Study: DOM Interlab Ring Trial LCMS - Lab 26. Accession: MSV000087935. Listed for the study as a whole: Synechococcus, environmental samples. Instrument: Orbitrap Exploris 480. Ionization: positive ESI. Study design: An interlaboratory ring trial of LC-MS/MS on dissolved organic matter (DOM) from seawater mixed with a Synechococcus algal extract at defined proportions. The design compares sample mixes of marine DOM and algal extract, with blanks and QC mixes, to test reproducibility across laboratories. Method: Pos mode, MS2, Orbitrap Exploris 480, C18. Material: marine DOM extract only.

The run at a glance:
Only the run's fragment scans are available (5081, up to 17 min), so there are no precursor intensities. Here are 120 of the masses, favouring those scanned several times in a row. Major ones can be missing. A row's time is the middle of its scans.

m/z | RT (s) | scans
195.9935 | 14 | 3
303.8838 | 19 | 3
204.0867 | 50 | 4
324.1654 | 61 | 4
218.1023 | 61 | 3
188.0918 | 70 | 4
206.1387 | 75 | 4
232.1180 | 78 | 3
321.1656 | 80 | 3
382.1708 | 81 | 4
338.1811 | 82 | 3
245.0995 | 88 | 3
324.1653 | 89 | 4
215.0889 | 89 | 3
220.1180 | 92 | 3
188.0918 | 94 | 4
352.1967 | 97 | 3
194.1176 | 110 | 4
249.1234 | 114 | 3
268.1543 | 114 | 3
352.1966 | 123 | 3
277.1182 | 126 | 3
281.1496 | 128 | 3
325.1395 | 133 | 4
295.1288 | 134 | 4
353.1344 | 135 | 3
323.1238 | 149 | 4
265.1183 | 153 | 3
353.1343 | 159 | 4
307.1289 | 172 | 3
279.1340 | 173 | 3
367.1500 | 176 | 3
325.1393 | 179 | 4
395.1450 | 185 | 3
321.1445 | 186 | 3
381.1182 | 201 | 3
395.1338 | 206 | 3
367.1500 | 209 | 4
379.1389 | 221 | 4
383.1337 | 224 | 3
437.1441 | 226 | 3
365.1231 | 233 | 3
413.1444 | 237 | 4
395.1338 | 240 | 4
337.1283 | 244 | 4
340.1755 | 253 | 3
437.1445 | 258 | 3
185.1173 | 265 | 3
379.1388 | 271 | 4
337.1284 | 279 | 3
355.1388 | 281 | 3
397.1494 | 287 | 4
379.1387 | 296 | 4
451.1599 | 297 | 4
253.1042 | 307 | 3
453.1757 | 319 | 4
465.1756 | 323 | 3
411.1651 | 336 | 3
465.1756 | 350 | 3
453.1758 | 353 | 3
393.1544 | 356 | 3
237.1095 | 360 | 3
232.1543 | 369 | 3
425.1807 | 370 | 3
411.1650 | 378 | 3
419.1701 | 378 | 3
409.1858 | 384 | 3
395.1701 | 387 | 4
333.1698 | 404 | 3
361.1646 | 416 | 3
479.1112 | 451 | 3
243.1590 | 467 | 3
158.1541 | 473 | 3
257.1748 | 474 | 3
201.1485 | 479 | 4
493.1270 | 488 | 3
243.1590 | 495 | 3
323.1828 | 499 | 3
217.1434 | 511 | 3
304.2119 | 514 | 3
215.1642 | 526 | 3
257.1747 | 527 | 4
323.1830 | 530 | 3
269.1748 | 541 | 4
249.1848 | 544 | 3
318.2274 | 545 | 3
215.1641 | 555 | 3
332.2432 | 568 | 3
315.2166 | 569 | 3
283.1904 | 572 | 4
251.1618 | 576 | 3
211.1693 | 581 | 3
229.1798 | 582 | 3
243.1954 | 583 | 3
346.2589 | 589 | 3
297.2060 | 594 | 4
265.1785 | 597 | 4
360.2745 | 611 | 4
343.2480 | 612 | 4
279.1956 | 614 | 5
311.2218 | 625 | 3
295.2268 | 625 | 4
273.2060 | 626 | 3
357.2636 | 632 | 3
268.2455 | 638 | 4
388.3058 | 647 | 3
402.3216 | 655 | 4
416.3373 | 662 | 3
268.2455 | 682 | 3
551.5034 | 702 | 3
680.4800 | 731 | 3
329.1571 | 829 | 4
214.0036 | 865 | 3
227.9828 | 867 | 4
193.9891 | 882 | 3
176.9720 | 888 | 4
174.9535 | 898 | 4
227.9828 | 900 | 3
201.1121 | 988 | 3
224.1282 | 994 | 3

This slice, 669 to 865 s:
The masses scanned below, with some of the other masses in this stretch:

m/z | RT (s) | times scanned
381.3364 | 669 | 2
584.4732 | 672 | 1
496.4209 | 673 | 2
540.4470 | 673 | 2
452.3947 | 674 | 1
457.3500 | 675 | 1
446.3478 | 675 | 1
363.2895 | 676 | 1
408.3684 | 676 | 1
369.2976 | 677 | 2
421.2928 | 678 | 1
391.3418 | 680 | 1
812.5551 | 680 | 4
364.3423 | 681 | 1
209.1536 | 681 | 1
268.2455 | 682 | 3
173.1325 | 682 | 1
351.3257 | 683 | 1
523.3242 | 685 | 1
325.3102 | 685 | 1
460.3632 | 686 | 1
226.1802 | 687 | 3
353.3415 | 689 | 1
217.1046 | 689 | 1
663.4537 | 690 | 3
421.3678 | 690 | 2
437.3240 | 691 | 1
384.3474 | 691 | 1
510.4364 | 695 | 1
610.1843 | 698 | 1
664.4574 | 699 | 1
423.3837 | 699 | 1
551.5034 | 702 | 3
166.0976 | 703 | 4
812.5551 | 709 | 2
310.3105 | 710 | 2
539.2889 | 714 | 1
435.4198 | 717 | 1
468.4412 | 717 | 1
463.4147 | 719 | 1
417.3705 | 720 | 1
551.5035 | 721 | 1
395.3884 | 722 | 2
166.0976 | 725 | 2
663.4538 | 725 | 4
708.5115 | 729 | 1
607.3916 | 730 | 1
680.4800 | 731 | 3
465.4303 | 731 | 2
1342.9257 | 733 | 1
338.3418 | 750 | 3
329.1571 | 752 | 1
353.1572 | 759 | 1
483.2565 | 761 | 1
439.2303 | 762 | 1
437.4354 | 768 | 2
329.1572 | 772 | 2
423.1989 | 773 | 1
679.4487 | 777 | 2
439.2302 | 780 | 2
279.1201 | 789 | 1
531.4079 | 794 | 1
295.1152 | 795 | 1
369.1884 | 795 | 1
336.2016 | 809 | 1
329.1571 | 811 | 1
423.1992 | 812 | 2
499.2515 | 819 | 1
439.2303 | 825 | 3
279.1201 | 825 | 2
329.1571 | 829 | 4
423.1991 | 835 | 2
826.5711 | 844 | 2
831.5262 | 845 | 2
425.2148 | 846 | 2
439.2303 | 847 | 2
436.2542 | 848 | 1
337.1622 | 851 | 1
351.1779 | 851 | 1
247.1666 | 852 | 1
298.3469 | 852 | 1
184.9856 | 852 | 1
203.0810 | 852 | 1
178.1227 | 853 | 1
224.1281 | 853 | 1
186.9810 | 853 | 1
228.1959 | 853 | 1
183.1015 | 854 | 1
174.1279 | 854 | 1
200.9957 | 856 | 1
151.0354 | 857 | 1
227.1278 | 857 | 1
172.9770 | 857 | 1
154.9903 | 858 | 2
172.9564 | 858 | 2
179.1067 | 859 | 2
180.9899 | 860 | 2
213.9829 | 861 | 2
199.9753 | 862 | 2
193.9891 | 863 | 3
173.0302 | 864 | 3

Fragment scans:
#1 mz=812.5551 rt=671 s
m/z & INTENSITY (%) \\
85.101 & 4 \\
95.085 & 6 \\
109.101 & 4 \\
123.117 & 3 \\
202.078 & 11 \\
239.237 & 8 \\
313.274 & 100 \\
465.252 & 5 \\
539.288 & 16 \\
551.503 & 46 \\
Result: Fragments are those of a sulfoquinovosyldiacylglycerol. Mass fits SQDG 16:0_16:0, C41H78O12S, as [M+NH4]+.
Peak assignments:
- m/z 551.503 C35H67O4+
- m/z 539.288 C25H47O10S+
- m/z 465.252 C22H41O8S+
- m/z 313.274 C19H37O3+
- m/z 239.237 C16H31O+
- m/z 95.085 C7H11+

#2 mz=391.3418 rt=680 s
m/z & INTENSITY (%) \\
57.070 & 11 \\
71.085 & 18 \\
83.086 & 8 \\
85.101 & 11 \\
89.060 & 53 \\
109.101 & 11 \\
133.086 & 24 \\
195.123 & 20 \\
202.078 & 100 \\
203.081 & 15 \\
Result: C22H47O5+; most likely C22H46O5 as [M+H]+. No structure assigned. (p = 0.81).
Chance of each structure for C22H46O5 [M+H]+:
- 2-[2-[2-(2-tetradecoxyethoxy)ethoxy]ethoxy]ethanol, CCCCCCCCCCCCCCOCCOCCOCCOCCO (0.16)
- not listed (0.84)
Peak assignments:
- m/z 195.123 C8H19O5+
- m/z 109.101 C8H13+
- m/z 85.101 C6H13+
- m/z 83.086 C6H11+
- m/z 71.085 C5H11+
- m/z 57.070 C4H9+

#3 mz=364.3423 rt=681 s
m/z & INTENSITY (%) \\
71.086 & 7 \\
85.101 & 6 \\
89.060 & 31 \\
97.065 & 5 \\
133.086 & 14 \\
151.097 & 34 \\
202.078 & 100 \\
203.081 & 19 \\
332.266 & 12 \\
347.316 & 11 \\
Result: Best ion formula, uncertain: C20H46NO4+. Much of the strong signal is not assigned to this ion.

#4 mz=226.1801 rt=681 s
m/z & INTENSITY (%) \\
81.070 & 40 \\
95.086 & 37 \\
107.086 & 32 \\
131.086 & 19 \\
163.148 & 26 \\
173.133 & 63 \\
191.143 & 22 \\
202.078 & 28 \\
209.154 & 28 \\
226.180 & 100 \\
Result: Ion formula C13H24NO2+; adduct and structure open. (p = 1.00).
Peak assignments:
- m/z 226.180 C13H24NO2+ precursor
- m/z 209.154 C13H21O2+
- m/z 191.143 C13H19O+
- m/z 173.133 C13H17+
- m/z 163.148 C12H19+
- m/z 131.086 C10H11+
- m/z 107.086 C8H11+
- m/z 95.086 C7H11+
- m/z 81.070 C6H9+

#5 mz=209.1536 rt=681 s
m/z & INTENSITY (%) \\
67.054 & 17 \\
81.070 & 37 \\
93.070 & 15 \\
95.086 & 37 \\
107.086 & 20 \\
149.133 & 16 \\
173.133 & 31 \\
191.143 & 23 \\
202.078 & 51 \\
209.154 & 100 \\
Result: Ion formula C13H21O2+; adduct and structure open. (p = 1.00).
Peak assignments:
- m/z 209.154 C13H21O2+ precursor
- m/z 191.143 C13H19O+
- m/z 173.133 C13H17+
- m/z 149.133 C11H17+
- m/z 107.086 C8H11+
- m/z 95.086 C7H11+
- m/z 93.070 C7H9+
- m/z 81.070 C6H9+
- m/z 67.054 C5H7+

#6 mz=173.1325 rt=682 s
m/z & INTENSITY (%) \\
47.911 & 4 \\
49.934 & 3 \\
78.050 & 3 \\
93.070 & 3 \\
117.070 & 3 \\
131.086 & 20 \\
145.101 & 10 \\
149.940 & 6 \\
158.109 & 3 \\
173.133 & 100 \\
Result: Ion formula C13H17+; adduct and structure open. (p = 1.00).
Chance of each structure:
- 1,1,6-Trimethyl-1,2-dihydronaphthalene, Cc1ccc2c(c1)C=CCC2(C)C as [M+H]+ (0.12)
- 4,4,7-trimethyl-2,3-dihydro-1H-naphthalen-1-ol, Cc1ccc2c(c1)C(O)CCC2(C)C as [M+H-H2O]+ (0.04)
- not listed (0.84)
Peak assignments:
- m/z 173.133 C13H17+ precursor
- m/z 158.109 C12H14+•
- m/z 145.101 C11H13+
- m/z 131.086 C10H11+
- m/z 117.070 C9H9+
- m/z 93.070 C7H9+

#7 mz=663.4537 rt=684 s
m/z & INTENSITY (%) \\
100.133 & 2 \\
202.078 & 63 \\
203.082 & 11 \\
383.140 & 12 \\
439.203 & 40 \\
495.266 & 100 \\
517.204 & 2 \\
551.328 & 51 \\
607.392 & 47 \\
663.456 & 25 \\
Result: Tentative: Tris(2,4-di-tert-butylphenyl)phosphate (C42H63O4P, [M+H]+), CC(C)(C)c1ccc(OP(=O)(Oc2ccc(C(C)(C)C)cc2C(C)(C)C)Oc2ccc(C(C)(C)C)cc2C(C)(C)C)c(C(C)(C)C)c1, or a close isomer. Class: Organic phosphoric acids and derivatives.
Peak assignments:
- m/z 663.456 C42H64O4P+ precursor
- m/z 607.392 C38H56O4P+
- m/z 551.328 C34H48O4P+
- m/z 495.266 C30H40O4P+
- m/z 439.203 C26H32O4P+
- m/z 383.140 C22H24O4P+

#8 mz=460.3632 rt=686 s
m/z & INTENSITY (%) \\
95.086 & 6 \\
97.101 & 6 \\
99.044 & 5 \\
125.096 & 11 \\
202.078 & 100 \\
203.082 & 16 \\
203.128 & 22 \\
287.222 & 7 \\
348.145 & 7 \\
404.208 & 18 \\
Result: Small ions: 125.096 C8H13O+, 97.101 C7H13+, 95.086 C7H11+.

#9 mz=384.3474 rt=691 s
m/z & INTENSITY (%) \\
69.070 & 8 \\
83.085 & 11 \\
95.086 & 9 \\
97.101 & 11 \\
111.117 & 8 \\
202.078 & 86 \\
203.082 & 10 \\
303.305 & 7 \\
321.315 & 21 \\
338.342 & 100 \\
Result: C23H46NO3+; most likely C23H45NO3 as [M+H]+. No structure assigned. (p = 0.98).
Peak assignments:
- m/z 338.342 C22H44NO+
- m/z 321.315 C22H41O+
- m/z 303.305 C22H39+
- m/z 111.117 C8H15+
- m/z 97.101 C7H13+
- m/z 95.086 C7H11+
- m/z 83.085 C6H11+
- m/z 69.070 C5H9+

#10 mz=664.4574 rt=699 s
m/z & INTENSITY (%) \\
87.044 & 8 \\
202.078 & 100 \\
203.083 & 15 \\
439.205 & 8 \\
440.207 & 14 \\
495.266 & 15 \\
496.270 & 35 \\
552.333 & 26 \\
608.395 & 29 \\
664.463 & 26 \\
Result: Ion formula C42H64O4P+; adduct and structure open. What was isolated is the M+1 isotope of that ion.

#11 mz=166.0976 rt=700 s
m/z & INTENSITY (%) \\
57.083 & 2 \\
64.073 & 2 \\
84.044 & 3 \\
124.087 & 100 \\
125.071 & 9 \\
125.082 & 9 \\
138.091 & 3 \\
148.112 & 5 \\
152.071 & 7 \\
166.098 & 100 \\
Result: C8H12N3O+; most likely C8H11N3O as [M+H]+. No structure assigned. (p = 0.99). Likely class: Organonitrogen compounds.
Chance of each structure for C8H11N3O [M+H]+:
- N-(2,5-dimethylpyrimidin-4-yl)acetamide, CC(=O)Nc1nc(C)ncc1C (in silico) (0.08)
- N-(2,6-dimethylpyrimidin-4-yl)acetamide, CC(=O)Nc1cc(C)nc(C)n1 (in silico) (0.06)
- N-(4,6-dimethylpyrimidin-2-yl)acetamide, CC(=O)Nc1nc(C)cc(C)n1 (0.06)
- not listed (0.80)
Peak assignments:
- m/z 166.098 C8H12N3O+ precursor
- m/z 125.071 C6H9N2O+
- m/z 124.087 C6H10N3+

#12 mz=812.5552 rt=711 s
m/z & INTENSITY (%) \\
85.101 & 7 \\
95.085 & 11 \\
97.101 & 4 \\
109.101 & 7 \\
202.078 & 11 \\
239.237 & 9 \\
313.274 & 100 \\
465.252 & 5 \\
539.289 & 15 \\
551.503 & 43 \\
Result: Level 3: SQDG 16:0_16:0 | C41H78O12S | [M+NH4]+. Branching and the place of the chain on the backbone are not determined.
Peak assignments:
- m/z 551.503 C35H67O4+
- m/z 539.289 C25H47O10S+
- m/z 465.252 C22H41O8S+
- m/z 313.274 C19H37O3+
- m/z 239.237 C16H31O+
- m/z 109.101 C8H13+
- m/z 97.101 C7H13+
- m/z 95.085 C7H11+
- m/z 85.101 C6H13+

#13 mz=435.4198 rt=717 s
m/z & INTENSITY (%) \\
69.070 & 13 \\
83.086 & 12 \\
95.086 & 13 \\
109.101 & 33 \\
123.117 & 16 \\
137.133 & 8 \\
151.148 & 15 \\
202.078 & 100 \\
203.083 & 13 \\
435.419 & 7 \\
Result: Small ions: 151.148 C11H19+, 137.133 C10H17+, 123.117 C9H15+, 109.101 C8H13+, 95.086 C7H11+, 83.086 C6H11+, 69.070 C5H9+.

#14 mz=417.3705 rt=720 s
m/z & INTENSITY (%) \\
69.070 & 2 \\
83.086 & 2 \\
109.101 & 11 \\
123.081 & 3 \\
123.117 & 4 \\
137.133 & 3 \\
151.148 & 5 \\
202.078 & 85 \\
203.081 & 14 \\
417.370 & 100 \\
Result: Ion formula C26H50NaO2+; adduct and structure open. Another ion of the same compound would help confirm this.

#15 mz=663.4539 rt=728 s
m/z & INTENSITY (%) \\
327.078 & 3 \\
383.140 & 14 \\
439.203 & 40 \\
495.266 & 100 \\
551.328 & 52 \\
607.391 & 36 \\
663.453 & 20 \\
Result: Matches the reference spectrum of Tris(2,4-di-tert-butylphenyl)phosphate. Formula C42H63O4P, ion [M+H]+, structure CC(C)(C)c1ccc(OP(=O)(Oc2ccc(C(C)(C)C)cc2C(C)(C)C)Oc2ccc(C(C)(C)C)cc2C(C)(C)C)c(C(C)(C)C)c1.
Peak assignments:
- m/z 663.453 C42H64O4P+ precursor
- m/z 607.391 C38H56O4P+
- m/z 551.328 C34H48O4P+
- m/z 495.266 C30H40O4P+
- m/z 439.203 C26H32O4P+
- m/z 383.140 C22H24O4P+

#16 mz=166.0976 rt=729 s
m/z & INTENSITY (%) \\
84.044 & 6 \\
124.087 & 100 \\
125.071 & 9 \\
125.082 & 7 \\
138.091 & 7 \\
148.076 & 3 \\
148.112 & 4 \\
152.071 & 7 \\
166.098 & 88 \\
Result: C8H12N3O+; most likely C8H11N3O as [M+H]+. No structure assigned. (p = 0.99). Likely class: Organonitrogen compounds.
Chance of each structure for C8H11N3O [M+H]+:
- N-(2,5-dimethylpyrimidin-4-yl)acetamide, CC(=O)Nc1nc(C)ncc1C (in silico) (0.08)
- N-(2,6-dimethylpyrimidin-4-yl)acetamide, CC(=O)Nc1cc(C)nc(C)n1 (in silico) (0.06)
- N-(4,6-dimethylpyrimidin-2-yl)acetamide, CC(=O)Nc1nc(C)cc(C)n1 (0.06)
- not listed (0.80)
Peak assignments:
- m/z 166.098 C8H12N3O+ precursor
- m/z 125.071 C6H9N2O+
- m/z 124.087 C6H10N3+
- m/z 84.044 C4H6NO+

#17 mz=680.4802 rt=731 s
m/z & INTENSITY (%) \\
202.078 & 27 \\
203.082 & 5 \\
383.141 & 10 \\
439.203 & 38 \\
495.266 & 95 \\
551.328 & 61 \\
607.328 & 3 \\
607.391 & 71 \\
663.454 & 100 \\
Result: Ion formula C42H67NO4P+; adduct and structure open. (p = 0.91). Likely class: Organic phosphoric acids and derivatives.
Peak assignments:
- m/z 663.454 C42H64O4P+
- m/z 607.391 C38H56O4P+
- m/z 551.328 C34H48O4P+
- m/z 495.266 C30H40O4P+
- m/z 439.203 C26H32O4P+
- m/z 383.141 C22H24O4P+

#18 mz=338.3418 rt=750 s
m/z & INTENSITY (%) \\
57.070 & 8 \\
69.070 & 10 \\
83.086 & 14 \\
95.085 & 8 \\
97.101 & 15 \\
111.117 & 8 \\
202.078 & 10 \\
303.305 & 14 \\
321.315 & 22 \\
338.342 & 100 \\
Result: C22H44NO+; most likely C22H43NO as [M+H]+. No structure assigned. (p = 0.99).
Peak assignments:
- m/z 338.342 C22H44NO+ precursor
- m/z 321.315 C22H41O+
- m/z 303.305 C22H39+
- m/z 111.117 C8H15+
- m/z 97.101 C7H13+
- m/z 95.085 C7H11+
- m/z 83.086 C6H11+
- m/z 69.070 C5H9+
- m/z 57.070 C4H9+

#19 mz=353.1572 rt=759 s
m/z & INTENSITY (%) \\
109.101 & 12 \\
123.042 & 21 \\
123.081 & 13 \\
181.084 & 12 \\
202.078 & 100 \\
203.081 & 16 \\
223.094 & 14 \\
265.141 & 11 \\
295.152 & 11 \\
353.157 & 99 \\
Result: Best ion formula, uncertain: C16H26NaO7+. The call may need more than this one scan. (p = 0.64).
Peak assignments:
- m/z 353.157 C16H26NaO7+ precursor
- m/z 295.152 C14H24NaO5+
- m/z 265.141 C13H22NaO4+
- m/z 223.094 C10H16NaO4+
- m/z 181.084 C8H14NaO3+
- m/z 123.042 C5H8NaO2+
- m/z 109.101 C8H13+

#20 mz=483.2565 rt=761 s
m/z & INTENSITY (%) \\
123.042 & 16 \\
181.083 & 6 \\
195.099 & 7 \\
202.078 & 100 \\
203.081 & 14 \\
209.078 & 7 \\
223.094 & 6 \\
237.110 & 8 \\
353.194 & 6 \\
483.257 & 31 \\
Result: No annotation.

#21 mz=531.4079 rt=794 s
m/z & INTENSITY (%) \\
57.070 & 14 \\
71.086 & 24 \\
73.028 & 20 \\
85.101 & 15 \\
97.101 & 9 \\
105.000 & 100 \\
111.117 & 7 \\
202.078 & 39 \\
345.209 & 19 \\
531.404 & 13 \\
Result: C30H58O5S, [M+H]+: CCCCCCCCCCCCOC(=O)CCSCCC(=O)OCCCCCCC(O)CCCCC or an isomer (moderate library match). Branching and double-bond position are not determined by this spectrum. Belongs to Organic acids and derivatives / Carboxylic acids and derivatives.
Peak assignments:
- m/z 531.404 C30H59O5S+ precursor
- m/z 345.209 C18H33O4S+
- m/z 111.117 C8H15+
- m/z 105.000 C3H5O2S+
- m/z 97.101 C7H13+
- m/z 85.101 C6H13+
- m/z 73.028 C3H5O2+
- m/z 71.086 C5H11+

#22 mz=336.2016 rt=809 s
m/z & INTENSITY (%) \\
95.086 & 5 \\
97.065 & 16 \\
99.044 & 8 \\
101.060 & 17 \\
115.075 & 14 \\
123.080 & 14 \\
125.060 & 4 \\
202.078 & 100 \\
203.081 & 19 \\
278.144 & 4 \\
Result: Best ion formula, uncertain: C15H30NO7+. The call may need more than this one scan.

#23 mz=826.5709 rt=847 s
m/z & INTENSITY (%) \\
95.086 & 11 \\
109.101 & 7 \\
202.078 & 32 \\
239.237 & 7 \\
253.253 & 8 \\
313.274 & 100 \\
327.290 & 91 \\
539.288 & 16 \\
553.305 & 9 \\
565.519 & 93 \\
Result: The fragments point to sulfoquinovosyldiacylglycerol: SQDG 16:0_17:0, C42H80O12S, [M+NH4]+.
Peak assignments:
- m/z 565.519 C36H69O4+
- m/z 553.305 C26H49O10S+
- m/z 539.288 C25H47O10S+
- m/z 327.290 C20H39O3+
- m/z 313.274 C19H37O3+
- m/z 253.253 C17H33O+
- m/z 239.237 C16H31O+
- m/z 109.101 C8H13+
- m/z 95.086 C7H11+

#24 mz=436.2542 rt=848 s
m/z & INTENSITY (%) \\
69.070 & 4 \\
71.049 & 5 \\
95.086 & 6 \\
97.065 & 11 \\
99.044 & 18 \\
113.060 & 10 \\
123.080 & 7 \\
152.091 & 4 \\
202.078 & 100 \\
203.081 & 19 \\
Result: Best ion formula, uncertain: C20H38NO9+. The call may need more than this one scan. (p = 0.64).
Peak assignments:
- m/z 152.091 C5H14NO4+
- m/z 113.060 C6H9O2+
- m/z 99.044 C5H7O2+
- m/z 97.065 C6H9O+
- m/z 95.086 C7H11+
- m/z 71.049 C4H7O+
- m/z 69.070 C5H9+

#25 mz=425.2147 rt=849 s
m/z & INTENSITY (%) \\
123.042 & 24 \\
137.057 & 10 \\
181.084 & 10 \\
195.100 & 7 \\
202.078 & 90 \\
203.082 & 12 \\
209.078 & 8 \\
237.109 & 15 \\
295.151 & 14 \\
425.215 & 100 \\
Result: C20H34NaO8+; most likely C20H34O8 as [M+Na]+. No structure assigned. (p = 0.96).
Peak assignments:
- m/z 425.215 C20H34NaO8+ precursor
- m/z 295.151 C14H24NaO5+
- m/z 237.109 C11H18NaO4+
- m/z 209.078 C9H14NaO4+
- m/z 195.100 C9H16NaO3+
- m/z 181.084 C8H14NaO3+
- m/z 137.057 C6H10NaO2+
- m/z 123.042 C5H8NaO2+

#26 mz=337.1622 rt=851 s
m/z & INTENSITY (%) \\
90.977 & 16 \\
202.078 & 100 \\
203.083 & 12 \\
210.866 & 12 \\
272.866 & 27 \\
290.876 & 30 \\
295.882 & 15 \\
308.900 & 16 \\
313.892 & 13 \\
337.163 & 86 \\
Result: Best ion formula, uncertain: C16H26NaO6+. The call may need more than this one scan. Much of the strong signal is not assigned to this ion.

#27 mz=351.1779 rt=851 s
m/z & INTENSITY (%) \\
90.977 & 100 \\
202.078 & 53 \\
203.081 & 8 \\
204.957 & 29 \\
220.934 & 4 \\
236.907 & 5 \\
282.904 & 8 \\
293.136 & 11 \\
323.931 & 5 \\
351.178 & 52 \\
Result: Best ion formula, uncertain: C17H28NaO6+. The call may need more than this one scan. Much of the strong signal is not assigned to this ion.

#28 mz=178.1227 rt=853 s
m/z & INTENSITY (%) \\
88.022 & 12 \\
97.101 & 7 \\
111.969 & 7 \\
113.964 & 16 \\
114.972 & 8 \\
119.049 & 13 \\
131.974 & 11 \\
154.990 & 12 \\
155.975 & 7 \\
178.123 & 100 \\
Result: Best ion formula, uncertain: C11H16NO+. The call may need more than this one scan.

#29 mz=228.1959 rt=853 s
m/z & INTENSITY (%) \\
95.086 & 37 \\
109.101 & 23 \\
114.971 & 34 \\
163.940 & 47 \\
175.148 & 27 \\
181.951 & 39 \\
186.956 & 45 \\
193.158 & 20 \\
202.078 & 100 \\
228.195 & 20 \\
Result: Best ion formula, uncertain: C13H26NO2+. Much of the strong signal is not assigned to this ion.

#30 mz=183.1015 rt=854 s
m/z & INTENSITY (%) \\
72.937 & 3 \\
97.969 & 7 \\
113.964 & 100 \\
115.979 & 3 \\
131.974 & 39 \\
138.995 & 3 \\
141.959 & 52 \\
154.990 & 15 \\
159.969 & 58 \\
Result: Likely inorganic or metal-containing ion. (p = 0.80)

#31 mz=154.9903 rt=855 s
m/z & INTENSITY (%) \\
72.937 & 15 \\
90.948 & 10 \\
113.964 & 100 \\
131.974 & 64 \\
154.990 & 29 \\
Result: Likely inorganic or metal-containing ion. (p = 0.80)

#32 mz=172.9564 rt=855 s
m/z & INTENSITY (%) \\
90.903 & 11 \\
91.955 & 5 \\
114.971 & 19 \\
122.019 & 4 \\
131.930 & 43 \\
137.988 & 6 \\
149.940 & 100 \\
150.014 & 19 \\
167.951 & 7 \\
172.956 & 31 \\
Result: Likely inorganic or metal-containing ion. (p = 0.80)

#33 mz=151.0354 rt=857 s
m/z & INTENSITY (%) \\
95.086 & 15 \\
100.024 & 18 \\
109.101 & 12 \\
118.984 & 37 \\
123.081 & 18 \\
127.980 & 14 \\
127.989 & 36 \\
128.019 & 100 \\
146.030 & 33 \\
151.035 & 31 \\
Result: Unknown.

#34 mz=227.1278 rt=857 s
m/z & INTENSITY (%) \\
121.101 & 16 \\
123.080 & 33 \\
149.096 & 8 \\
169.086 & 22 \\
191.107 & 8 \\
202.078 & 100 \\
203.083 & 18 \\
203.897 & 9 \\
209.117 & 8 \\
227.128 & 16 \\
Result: C12H19O4+; most likely C12H18O4 as [M+H]+. No structure assigned. Much of the strong signal is not assigned to this ion.

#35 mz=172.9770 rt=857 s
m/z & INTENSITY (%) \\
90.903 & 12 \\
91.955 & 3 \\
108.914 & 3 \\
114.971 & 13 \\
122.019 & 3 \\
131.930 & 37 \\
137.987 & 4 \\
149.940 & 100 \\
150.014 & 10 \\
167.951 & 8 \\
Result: Likely inorganic or metal-containing ion. (p = 0.80)

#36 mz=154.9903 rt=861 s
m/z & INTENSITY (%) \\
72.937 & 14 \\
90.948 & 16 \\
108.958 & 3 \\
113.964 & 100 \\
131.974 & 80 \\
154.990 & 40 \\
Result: Likely inorganic or metal-containing ion. (p = 0.80)

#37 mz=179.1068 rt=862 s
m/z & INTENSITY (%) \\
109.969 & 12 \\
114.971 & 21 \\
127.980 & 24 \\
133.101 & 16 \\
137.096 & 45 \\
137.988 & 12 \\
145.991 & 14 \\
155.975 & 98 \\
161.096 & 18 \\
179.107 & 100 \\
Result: Ion formula C11H15O2+; adduct and structure open.

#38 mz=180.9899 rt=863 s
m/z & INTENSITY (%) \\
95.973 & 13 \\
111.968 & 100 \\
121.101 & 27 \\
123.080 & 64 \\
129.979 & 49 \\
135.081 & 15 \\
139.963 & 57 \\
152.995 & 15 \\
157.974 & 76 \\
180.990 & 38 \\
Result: Neutral losses: CO to 152.995.

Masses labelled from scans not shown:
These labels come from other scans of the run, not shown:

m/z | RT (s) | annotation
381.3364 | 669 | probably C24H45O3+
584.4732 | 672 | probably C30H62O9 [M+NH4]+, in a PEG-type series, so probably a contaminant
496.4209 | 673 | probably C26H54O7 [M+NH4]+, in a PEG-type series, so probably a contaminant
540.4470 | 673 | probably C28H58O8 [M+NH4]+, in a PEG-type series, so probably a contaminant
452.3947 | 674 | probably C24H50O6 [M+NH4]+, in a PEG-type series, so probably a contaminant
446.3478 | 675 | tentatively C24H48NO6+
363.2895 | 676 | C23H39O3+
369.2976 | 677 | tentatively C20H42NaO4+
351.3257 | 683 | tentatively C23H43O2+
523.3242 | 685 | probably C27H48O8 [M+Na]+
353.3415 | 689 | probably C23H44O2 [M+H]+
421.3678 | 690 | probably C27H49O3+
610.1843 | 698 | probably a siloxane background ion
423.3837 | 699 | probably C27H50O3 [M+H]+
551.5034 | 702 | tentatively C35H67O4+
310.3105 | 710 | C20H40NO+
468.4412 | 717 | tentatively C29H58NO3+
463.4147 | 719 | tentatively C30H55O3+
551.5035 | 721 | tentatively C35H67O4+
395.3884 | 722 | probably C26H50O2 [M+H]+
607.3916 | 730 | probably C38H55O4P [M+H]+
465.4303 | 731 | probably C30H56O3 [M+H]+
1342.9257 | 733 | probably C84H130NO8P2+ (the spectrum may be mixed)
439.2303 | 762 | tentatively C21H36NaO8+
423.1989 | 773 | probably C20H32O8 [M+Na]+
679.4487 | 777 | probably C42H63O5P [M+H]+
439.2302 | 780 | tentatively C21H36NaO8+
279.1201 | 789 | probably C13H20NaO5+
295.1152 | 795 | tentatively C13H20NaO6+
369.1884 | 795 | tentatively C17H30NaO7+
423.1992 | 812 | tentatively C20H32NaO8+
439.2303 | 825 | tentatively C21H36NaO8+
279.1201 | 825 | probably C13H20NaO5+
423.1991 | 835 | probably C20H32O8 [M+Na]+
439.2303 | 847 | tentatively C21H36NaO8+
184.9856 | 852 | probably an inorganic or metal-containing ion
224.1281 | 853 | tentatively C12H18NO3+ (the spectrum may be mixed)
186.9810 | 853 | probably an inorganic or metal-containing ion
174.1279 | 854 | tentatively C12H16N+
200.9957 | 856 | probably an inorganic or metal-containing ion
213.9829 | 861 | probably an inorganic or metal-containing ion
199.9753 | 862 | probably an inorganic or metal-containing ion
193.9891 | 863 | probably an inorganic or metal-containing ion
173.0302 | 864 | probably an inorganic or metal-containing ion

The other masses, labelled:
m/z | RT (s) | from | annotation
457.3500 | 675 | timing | probably [M+Na]+ of the molecule that gives 452.3947 (C24H50O6), in a PEG-type series, so probably a contaminant
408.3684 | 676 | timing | probably [M+NH4]+ of the molecule that gives 391.3418 (C22H46O5)
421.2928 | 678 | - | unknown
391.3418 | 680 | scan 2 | probably C22H46O5 [M+H]+
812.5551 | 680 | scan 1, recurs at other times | SQDG 16:0_16:0, C41H78O12S [M+NH4]+ (perhaps background, or a peak's tail)
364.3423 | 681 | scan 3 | tentatively C20H46NO4+ (the spectrum may be mixed), in a PEG-type series, so probably a contaminant
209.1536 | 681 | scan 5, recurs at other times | C13H21O2+ (perhaps background, or a peak's tail)
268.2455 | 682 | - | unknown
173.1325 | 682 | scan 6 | C13H17+
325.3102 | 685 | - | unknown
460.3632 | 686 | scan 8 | unknown
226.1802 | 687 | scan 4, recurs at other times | C13H24NO2+ (perhaps background, or a peak's tail)
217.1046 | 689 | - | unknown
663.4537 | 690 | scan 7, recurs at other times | tentatively Tris(2,4-di-tert-butylphenyl)phosphate or an isomer, C42H63O4P [M+H]+, usually a lab contaminant (perhaps background, or a peak's tail)
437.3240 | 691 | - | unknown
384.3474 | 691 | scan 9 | probably C23H45NO3 [M+H]+
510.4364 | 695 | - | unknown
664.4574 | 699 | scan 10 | perhaps an isotope peak of C42H64O4P+
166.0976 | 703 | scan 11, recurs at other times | probably C8H11N3O [M+H]+ (perhaps background, or a peak's tail)
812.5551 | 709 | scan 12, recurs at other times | SQDG 16:0_16:0, C41H78O12S [M+NH4]+ (perhaps background, or a peak's tail)
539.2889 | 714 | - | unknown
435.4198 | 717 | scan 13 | unknown
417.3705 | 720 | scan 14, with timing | probably [M+Na]+ of the molecule that gives 395.3884 (C26H50O2)
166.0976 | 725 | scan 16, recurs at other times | probably C8H11N3O [M+H]+ (perhaps background, or a peak's tail)
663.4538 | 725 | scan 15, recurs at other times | putatively Tris(2,4-di-tert-butylphenyl)phosphate, C42H63O4P [M+H]+, usually a lab contaminant (perhaps background, or a peak's tail)
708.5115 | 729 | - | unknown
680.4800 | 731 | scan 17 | C42H67NO4P+
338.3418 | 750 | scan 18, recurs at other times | probably C22H43NO [M+H]+ (perhaps background, or a peak's tail)
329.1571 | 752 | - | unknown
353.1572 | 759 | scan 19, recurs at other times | tentatively C16H26NaO7+ (perhaps background, or a peak's tail)
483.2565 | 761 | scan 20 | unknown
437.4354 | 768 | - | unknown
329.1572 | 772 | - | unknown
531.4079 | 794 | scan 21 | tentatively CCCCCCCCCCCCOC(=O)CCSCCC(=O)OCCCCCCC(O)CCCCC or an isomer, C30H58O5S [M+H]+, usually a lab contaminant
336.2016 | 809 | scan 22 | tentatively C15H30NO7+
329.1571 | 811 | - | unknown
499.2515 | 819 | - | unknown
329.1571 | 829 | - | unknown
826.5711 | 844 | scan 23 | SQDG 16:0_17:0, C42H80O12S [M+NH4]+
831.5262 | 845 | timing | probably [M+Na]+ of the molecule that gives 826.5711 (SQDG 16:0_17:0)
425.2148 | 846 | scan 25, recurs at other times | probably C20H34O8 [M+Na]+ (perhaps background, or a peak's tail)
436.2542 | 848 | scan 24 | tentatively C20H38NO9+
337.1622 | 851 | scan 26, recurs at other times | tentatively C16H26NaO6+ (the spectrum may be mixed) (perhaps background, or a peak's tail)
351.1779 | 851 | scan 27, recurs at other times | tentatively C17H28NaO6+ (the spectrum may be mixed) (perhaps background, or a peak's tail)
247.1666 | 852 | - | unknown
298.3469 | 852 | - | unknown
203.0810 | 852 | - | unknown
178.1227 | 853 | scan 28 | tentatively C11H16NO+
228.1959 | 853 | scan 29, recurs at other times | tentatively C13H26NO2+ (the spectrum may be mixed) (perhaps background, or a peak's tail)
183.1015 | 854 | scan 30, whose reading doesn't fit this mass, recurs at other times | unknown (perhaps background, or a peak's tail)
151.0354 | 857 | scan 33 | unknown
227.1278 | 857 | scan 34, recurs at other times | probably C12H18O4 [M+H]+ (the spectrum may be mixed) (perhaps background, or a peak's tail)
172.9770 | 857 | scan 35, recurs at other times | probably an inorganic or metal-containing ion (perhaps background, or a peak's tail)
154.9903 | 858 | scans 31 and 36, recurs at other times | probably an inorganic or metal-containing ion (perhaps background, or a peak's tail)
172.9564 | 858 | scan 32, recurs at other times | probably an inorganic or metal-containing ion (perhaps background, or a peak's tail)
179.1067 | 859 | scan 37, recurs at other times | probably C11H15O2+ (perhaps background, or a peak's tail)
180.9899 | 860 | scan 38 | unknown

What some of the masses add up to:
- At 674 s, 2 masses probably come from one molecule, C24H50O6, in a PEG-type series, so probably a contaminant: 452.3947 [M+NH4]+ and 457.3500 [M+Na]+.
- At 680 s, 2 masses probably come from one molecule, C22H46O5: 391.3418 [M+H]+ and 408.3684 [M+NH4]+.
- At 722 s, 2 masses probably come from one molecule, C26H50O2: 395.3884 [M+H]+ and 417.3705 [M+Na]+.
- At 844 s, 2 masses probably come from one molecule, SQDG 16:0_17:0 (C42H80O12S): 826.5711 [M+NH4]+ and 831.5262 [M+Na]+.